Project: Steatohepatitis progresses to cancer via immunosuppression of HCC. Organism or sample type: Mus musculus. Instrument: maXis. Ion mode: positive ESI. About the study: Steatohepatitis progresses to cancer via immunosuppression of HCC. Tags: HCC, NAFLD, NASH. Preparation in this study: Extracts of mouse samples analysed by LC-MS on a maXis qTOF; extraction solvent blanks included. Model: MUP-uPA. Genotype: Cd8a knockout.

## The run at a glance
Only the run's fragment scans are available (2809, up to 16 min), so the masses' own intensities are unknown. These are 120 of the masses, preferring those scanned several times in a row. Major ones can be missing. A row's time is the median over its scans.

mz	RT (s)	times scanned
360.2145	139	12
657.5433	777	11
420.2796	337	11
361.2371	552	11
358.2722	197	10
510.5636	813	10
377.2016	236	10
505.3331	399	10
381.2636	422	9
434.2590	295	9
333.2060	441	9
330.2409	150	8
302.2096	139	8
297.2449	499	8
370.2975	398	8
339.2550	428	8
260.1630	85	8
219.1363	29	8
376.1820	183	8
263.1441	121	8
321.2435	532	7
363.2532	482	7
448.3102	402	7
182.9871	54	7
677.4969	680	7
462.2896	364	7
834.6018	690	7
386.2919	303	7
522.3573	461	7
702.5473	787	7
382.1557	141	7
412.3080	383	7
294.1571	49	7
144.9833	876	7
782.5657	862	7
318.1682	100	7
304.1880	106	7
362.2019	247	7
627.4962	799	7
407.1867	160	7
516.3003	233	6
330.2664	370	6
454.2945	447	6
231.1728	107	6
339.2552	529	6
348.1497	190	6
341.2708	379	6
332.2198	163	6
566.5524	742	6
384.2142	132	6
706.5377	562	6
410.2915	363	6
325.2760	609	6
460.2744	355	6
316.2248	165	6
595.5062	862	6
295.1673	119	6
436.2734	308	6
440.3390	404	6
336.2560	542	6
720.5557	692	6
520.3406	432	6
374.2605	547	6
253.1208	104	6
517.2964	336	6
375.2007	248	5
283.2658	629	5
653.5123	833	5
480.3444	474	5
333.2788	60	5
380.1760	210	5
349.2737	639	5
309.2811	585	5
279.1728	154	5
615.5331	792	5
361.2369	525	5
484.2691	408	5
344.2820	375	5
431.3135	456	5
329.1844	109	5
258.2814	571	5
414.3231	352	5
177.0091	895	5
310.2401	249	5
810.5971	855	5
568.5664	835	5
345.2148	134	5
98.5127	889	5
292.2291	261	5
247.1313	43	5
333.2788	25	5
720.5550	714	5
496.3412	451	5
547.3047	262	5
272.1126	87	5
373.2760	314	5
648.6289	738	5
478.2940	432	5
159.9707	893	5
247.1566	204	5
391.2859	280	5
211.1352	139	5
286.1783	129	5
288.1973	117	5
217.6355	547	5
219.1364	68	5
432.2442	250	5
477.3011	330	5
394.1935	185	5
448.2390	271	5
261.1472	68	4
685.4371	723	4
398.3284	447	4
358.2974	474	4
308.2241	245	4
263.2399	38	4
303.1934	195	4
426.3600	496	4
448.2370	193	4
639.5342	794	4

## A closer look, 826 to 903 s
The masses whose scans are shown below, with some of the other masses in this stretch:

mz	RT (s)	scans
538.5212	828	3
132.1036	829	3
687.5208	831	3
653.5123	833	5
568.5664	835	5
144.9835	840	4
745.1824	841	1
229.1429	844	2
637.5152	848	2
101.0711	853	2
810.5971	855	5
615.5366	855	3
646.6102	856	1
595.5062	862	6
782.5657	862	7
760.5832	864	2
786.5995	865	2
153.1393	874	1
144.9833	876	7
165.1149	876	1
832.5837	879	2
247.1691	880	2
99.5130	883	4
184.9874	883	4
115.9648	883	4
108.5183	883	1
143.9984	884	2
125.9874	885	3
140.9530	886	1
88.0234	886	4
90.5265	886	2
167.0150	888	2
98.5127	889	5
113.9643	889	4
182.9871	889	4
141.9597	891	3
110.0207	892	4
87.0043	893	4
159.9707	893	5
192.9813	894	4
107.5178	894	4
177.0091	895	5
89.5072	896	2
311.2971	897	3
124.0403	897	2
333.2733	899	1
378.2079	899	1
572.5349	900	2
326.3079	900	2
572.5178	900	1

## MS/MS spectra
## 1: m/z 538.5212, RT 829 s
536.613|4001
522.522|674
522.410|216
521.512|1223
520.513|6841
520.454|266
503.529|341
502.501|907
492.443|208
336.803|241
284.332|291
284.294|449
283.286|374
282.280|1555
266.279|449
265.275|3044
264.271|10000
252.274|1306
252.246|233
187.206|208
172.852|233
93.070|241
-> A weak lead: Cer 34:1;O2, C34H67NO3, [M+H]+. Confidence 0.58.
Assigned peaks:
- 264.271 C18H34N+
- 282.280 C18H36NO+
- 284.294 C18H38NO+
- 502.501 C34H64NO+ loss of 2 H2O
- 520.513 C34H66NO2+ loss of H2O

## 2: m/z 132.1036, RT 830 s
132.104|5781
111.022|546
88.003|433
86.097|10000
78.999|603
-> Tentatively Leucine, CC(C)CC(N)C(=O)O or a related isomer (C6H13NO2, [M+H]+). A better scan would help confirm this. Confidence 0.53.
Assigned peaks:
- 86.097 C5H12N+ loss of CH2O2
- 132.104 C6H14NO2+ precursor

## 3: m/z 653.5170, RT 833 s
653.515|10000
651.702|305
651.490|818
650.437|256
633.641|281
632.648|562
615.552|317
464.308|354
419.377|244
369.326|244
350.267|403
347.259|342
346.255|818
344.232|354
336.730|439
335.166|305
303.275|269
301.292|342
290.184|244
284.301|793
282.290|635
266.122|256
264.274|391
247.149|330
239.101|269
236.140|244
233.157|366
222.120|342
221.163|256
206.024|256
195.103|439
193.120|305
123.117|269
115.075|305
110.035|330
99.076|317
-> Best ion formula, uncertain: C40H70NaO5+. Another ion of the same compound would help confirm this.

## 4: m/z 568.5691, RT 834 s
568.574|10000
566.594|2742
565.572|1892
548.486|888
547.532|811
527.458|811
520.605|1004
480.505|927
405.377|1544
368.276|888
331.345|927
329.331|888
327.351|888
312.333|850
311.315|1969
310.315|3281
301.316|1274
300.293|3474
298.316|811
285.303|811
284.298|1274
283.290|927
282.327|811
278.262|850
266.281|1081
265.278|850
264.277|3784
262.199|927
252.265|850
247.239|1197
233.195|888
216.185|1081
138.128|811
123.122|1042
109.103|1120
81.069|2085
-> Composition C36H74NO3+; not identified further. A better scan would help confirm this.

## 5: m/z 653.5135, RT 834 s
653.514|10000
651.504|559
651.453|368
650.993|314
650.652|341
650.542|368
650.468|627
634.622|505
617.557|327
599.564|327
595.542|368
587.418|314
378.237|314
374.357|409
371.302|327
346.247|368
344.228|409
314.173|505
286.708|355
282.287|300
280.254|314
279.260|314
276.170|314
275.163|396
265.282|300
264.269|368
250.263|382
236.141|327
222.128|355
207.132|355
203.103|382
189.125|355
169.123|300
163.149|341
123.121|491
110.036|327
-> Best ion formula, uncertain: C40H70NaO5+. Another ion of the same compound would help confirm this.

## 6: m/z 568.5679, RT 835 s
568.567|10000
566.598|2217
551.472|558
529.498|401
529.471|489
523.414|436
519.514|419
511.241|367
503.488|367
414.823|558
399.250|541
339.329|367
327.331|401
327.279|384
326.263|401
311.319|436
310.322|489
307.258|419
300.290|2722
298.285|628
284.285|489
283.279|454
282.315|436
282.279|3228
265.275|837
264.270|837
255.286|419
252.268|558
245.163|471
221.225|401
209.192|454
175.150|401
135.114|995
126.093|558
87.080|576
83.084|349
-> A weak lead: Cer 36:0;O2, C36H73NO3, [M+H]+. A better scan would help confirm this. Confidence 0.67.
Assigned peaks:
- 87.080 C5H11O+
- 126.093 C7H12NO+
- 175.150 C13H19+
- 209.192 C14H25O+
- 221.225 C16H29+
- 252.268 C17H34N+
- 264.270 C18H34N+
- 282.279 C18H36NO+
- 282.315 C19H40N+
- 300.290 C18H38NO2+
- 327.331 C21H43O2+
- 339.329 C22H43O2+
- 519.514 C35H67O2+
- 568.567 C36H74NO3+ precursor

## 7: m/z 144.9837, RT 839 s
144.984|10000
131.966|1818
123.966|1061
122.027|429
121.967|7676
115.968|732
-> Best ion formula, uncertain: C5H2N2NaS+. The call may need more than this one scan. Some main peaks are unassigned, so the spectrum may be mixed.

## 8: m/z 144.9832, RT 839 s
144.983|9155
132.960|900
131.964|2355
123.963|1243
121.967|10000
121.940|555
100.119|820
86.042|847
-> Best ion formula, uncertain: C5H2N2NaS+. A better scan would help confirm this. Some main peaks are unassigned, so the spectrum may be mixed.

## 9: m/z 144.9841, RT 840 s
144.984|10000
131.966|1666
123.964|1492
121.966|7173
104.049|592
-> Best ion formula, uncertain: C5H2N2NaS+. A better scan would help confirm this. Some main peaks are unassigned, so the spectrum may be mixed.

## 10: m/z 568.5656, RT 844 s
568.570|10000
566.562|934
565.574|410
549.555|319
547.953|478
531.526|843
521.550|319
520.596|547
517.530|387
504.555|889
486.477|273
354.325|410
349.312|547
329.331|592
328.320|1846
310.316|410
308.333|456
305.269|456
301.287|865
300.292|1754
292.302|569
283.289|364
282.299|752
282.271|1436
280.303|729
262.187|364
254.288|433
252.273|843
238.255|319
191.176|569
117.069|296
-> Best ion formula, uncertain: C36H74NO3+. A better scan would help confirm this. Confidence 0.77.
Assigned peaks:
- 117.069 C9H9+
- 238.255 C16H32N+
- 252.273 C17H34N+
- 254.288 C17H36N+
- 280.303 C19H38N+
- 292.302 C20H38N+
- 300.292 C18H38NO2+
- 308.333 C21H42N+
- 310.316 C20H40NO+
- 328.320 C20H42NO2+
- 504.555 C35H70N+ loss of CH2O2 + H2O
- 568.570 C36H74NO3+ precursor

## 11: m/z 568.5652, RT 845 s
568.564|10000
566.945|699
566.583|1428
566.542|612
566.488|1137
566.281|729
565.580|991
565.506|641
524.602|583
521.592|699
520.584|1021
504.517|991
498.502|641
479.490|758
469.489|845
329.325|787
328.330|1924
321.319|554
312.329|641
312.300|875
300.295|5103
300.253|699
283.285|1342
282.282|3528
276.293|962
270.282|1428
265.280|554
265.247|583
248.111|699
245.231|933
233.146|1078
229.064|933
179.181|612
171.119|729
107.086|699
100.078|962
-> Best ion formula, uncertain: C36H74NO3+. A better scan would help confirm this. Confidence 0.76.
Assigned peaks:
- 100.078 C5H10NO+
- 107.086 C8H11+
- 179.181 C13H23+
- 245.231 C18H29+
- 270.282 C17H36NO+
- 282.282 C18H36NO+
- 300.253 C17H34NO3+
- 300.295 C18H38NO2+
- 312.329 C20H42NO+
- 479.490 C32H63O2+ loss of C4H11NO
- 498.502 C35H64N+
- 504.517 C34H66NO+
- 568.564 C36H74NO3+ precursor

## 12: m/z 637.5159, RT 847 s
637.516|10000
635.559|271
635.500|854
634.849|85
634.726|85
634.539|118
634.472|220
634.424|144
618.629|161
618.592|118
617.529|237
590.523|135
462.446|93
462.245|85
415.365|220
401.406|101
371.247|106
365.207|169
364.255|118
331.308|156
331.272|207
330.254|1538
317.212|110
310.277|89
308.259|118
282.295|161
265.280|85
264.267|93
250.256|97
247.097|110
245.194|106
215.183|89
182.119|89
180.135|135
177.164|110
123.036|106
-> Best ion formula, uncertain: C40H70NaO4+. Another ion of the same compound would help confirm this.

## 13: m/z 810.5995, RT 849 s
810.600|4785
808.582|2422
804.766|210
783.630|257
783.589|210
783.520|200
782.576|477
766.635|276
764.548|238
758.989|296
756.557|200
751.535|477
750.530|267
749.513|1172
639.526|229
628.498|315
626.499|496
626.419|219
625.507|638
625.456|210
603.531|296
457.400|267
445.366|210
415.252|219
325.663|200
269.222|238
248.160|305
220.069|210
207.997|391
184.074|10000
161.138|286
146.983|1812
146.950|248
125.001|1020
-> C46H85NO8P+; most likely C46H84NO8P as [M+H]+. No structure assigned. Confidence 0.89. Class: Glycerophospholipids.
Assigned peaks:
- 125.001 C2H6O4P+
- 184.074 C5H15NO4P+
- 751.535 C43H76O8P+ loss of C3H9N
- 782.576 C44H81NO8P+ loss of C2H4
- 810.600 C46H85NO8P+ precursor

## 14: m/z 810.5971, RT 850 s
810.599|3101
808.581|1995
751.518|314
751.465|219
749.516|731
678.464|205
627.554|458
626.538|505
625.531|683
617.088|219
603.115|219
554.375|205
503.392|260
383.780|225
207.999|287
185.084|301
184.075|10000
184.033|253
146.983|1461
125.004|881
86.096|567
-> C46H85NO8P+; most likely C46H84NO8P as [M+H]+. No structure assigned. Confidence 0.77. Class: Glycerophospholipids. A better scan would help confirm this.
Assigned peaks:
- 86.096 C5H12N+
- 146.983 C4H4O4P+
- 810.599 C46H85NO8P+ precursor

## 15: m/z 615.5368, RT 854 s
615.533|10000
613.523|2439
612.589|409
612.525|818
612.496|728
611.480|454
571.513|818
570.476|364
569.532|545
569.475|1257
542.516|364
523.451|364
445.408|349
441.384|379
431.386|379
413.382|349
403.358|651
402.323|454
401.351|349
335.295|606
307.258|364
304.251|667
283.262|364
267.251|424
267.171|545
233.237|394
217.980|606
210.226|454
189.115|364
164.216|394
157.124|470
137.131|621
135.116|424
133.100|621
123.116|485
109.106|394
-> Best ion formula, uncertain: C40H71O4+. A better scan would help confirm this.

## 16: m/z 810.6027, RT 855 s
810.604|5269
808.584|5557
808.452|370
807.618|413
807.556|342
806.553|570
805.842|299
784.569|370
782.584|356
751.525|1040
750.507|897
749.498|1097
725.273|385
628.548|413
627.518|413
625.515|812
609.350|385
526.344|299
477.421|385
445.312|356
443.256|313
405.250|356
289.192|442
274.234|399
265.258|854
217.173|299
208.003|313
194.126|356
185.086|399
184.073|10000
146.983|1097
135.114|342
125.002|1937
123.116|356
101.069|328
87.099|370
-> C46H85NO8P+; most likely C46H84NO8P as [M+H]+. No structure assigned. Confidence 0.86.
Assigned peaks:
- 184.073 C5H15NO4P+
- 289.192 C15H30O3P+
- 751.525 C43H76O8P+ loss of C3H9N
- 810.604 C46H85NO8P+ precursor

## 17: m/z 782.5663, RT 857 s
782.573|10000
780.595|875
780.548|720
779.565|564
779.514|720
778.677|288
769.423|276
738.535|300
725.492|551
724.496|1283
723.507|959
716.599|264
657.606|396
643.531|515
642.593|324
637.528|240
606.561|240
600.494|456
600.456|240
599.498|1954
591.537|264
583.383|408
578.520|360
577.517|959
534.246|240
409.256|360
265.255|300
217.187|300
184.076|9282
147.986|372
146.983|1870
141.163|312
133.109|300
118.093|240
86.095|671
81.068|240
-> Best ion formula, uncertain: C42H82NNaO8P+. Confidence 0.68.
Assigned peaks:
- 86.095 C5H12N+
- 583.383 C30H57NaO7P+
- 724.496 C38H72NNaO8P+ loss of C4H10
- 782.573 C42H82NNaO8P+ precursor

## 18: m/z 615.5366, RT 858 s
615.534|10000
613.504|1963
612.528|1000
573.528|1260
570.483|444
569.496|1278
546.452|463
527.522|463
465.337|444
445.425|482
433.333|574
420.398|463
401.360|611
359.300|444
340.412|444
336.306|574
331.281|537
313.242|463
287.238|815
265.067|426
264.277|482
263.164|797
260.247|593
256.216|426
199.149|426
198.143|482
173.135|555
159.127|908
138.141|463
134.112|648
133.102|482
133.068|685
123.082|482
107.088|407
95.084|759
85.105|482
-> Best ion formula, uncertain: C40H71O4+. A better scan would help confirm this.

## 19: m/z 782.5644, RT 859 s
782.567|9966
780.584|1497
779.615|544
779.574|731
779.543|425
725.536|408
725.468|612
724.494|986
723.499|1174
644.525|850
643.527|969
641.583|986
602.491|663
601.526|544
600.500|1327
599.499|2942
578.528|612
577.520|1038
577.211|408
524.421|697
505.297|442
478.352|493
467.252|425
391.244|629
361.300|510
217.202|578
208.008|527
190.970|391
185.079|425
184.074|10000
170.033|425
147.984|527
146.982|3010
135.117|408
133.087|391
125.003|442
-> Best ion formula, uncertain: C42H82NNaO8P+. Confidence 0.89.
Assigned peaks:
- 146.982 C2H5NaO4P+
- 723.499 C39H73NaO8P+ loss of C3H9N
- 724.494 C38H72NNaO8P+ loss of C4H10
- 782.567 C42H82NNaO8P+ precursor

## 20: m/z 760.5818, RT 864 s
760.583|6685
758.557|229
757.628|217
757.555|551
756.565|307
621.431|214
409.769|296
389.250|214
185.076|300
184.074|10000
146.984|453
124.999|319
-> Lipid PC 34:1 (C42H82NO8P, [M+H]+); chains and positions are not fixed. Confidence 1.00.
Assigned peaks:
- 146.984 C4H4O4P+
- 184.074 C5H15NO4P+
- 760.583 C42H83NO8P+ precursor

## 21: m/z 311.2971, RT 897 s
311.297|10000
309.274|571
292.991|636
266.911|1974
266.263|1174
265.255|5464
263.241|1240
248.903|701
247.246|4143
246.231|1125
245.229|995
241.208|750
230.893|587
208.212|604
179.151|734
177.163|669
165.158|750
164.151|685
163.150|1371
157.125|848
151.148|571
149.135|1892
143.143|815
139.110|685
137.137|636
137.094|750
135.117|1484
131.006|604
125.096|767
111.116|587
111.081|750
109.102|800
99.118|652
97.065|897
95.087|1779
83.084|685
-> C20H39O2+; most likely C20H38O2 as [M+H]+. No structure assigned. Confidence 0.75. Class: Fatty Acyls.
Assigned peaks:
- 83.084 C6H11+
- 95.087 C7H11+
- 97.065 C6H9O+
- 99.118 C7H15+
- 109.102 C8H13+
- 111.081 C7H11O+
- 111.116 C8H15+
- 125.096 C8H13O+
- 135.117 C10H15+
- 143.143 C9H19O+
- 149.135 C11H17+
- 151.148 C11H19+
- 157.125 C9H17O2+
- 163.150 C12H19+
- 245.229 C18H29+
- 247.246 C18H31+
- 263.241 C18H31O+
- 265.255 C18H33O+ loss of C2H6O
- 311.297 C20H39O2+ precursor

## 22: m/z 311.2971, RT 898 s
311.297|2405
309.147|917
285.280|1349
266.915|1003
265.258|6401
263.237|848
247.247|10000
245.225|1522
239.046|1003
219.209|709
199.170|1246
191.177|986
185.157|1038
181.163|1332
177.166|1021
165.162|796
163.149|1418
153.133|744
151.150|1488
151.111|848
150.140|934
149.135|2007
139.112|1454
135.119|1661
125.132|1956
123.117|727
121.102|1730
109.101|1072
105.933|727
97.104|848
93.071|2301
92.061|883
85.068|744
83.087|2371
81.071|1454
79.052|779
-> Best ion formula, uncertain: C20H39O2+. Confidence 0.81.
Assigned peaks:
- 81.071 C6H9+
- 83.087 C6H11+
- 93.071 C7H9+
- 97.104 C7H13+
- 109.101 C8H13+
- 121.102 C9H13+
- 123.117 C9H15+
- 125.132 C9H17+
- 135.119 C10H15+
- 139.112 C9H15O+
- 149.135 C11H17+
- 151.150 C11H19+
- 163.149 C12H19+
- 185.157 C11H21O2+
- 199.170 C12H23O2+
- 245.225 C18H29+
- 263.237 C18H31O+
- 285.280 C18H37O2+ loss of C2H2
- 311.297 C20H39O2+ precursor

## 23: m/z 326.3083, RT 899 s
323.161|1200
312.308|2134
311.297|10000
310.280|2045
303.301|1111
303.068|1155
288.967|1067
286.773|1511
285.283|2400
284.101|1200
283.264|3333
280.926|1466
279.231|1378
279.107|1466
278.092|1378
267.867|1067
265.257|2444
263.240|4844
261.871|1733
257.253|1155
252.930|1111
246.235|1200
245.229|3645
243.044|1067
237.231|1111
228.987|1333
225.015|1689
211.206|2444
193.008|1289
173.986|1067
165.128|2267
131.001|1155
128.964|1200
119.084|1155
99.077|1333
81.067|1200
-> Best ion formula, uncertain: C20H40NO2+.

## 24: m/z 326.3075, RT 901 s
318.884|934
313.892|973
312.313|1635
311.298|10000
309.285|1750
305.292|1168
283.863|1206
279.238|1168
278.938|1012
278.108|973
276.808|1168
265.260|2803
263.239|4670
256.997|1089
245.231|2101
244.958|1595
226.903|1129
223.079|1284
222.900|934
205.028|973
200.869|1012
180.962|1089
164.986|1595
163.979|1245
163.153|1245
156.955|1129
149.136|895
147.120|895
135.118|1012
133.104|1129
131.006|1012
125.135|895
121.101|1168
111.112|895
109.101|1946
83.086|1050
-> Best ion formula, uncertain: C20H40NO2+. Some main peaks are unassigned, so the spectrum may be mixed.

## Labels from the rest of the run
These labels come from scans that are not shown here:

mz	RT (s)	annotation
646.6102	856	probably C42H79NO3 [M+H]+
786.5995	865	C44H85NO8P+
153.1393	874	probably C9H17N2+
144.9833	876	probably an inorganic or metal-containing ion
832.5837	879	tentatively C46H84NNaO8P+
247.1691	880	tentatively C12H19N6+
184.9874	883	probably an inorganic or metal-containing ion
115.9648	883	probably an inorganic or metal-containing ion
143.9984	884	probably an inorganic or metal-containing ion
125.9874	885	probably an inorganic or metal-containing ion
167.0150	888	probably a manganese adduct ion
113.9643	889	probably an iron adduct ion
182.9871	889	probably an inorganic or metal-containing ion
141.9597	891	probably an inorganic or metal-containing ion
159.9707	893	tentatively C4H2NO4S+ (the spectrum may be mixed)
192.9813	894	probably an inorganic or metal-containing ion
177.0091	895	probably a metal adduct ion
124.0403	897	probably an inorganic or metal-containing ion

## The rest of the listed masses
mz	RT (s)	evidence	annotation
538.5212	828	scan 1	tentatively Cer 34:1;O2, C34H67NO3 [M+H]+
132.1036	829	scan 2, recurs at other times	tentatively Leucine or an isomer, C6H13NO2 [M+H]+ (perhaps background, or a peak's tail)
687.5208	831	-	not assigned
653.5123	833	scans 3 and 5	tentatively C40H70NaO5+
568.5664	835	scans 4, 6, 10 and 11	tentatively Cer 36:0;O2, C36H73NO3 [M+H]+
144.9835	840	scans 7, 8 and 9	tentatively C5H2N2NaS+ (the spectrum may be mixed)
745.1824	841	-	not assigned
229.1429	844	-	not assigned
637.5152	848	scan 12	tentatively C40H70NaO4+
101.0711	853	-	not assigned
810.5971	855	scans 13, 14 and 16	probably C46H84NO8P [M+H]+
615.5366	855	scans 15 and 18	tentatively C40H71O4+
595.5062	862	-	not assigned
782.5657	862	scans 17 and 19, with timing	probably [M+Na]+ of the molecule that gives 760.5832 (PC 34:1)
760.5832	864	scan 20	PC 34:1, C42H82NO8P [M+H]+
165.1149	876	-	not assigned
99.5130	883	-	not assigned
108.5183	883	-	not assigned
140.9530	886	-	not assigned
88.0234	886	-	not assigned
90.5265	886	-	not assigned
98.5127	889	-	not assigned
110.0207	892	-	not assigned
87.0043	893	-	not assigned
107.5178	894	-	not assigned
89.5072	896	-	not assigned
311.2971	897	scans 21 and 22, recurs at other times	probably C20H38O2 [M+H]+ (perhaps background, or a peak's tail)
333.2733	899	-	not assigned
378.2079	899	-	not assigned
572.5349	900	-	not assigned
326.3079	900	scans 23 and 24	tentatively C20H40NO2+
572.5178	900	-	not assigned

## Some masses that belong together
- At 864 s, 2 masses probably come from one molecule, PC 34:1 (C42H82NO8P): 760.5832 [M+H]+ and 782.5657 [M+Na]+.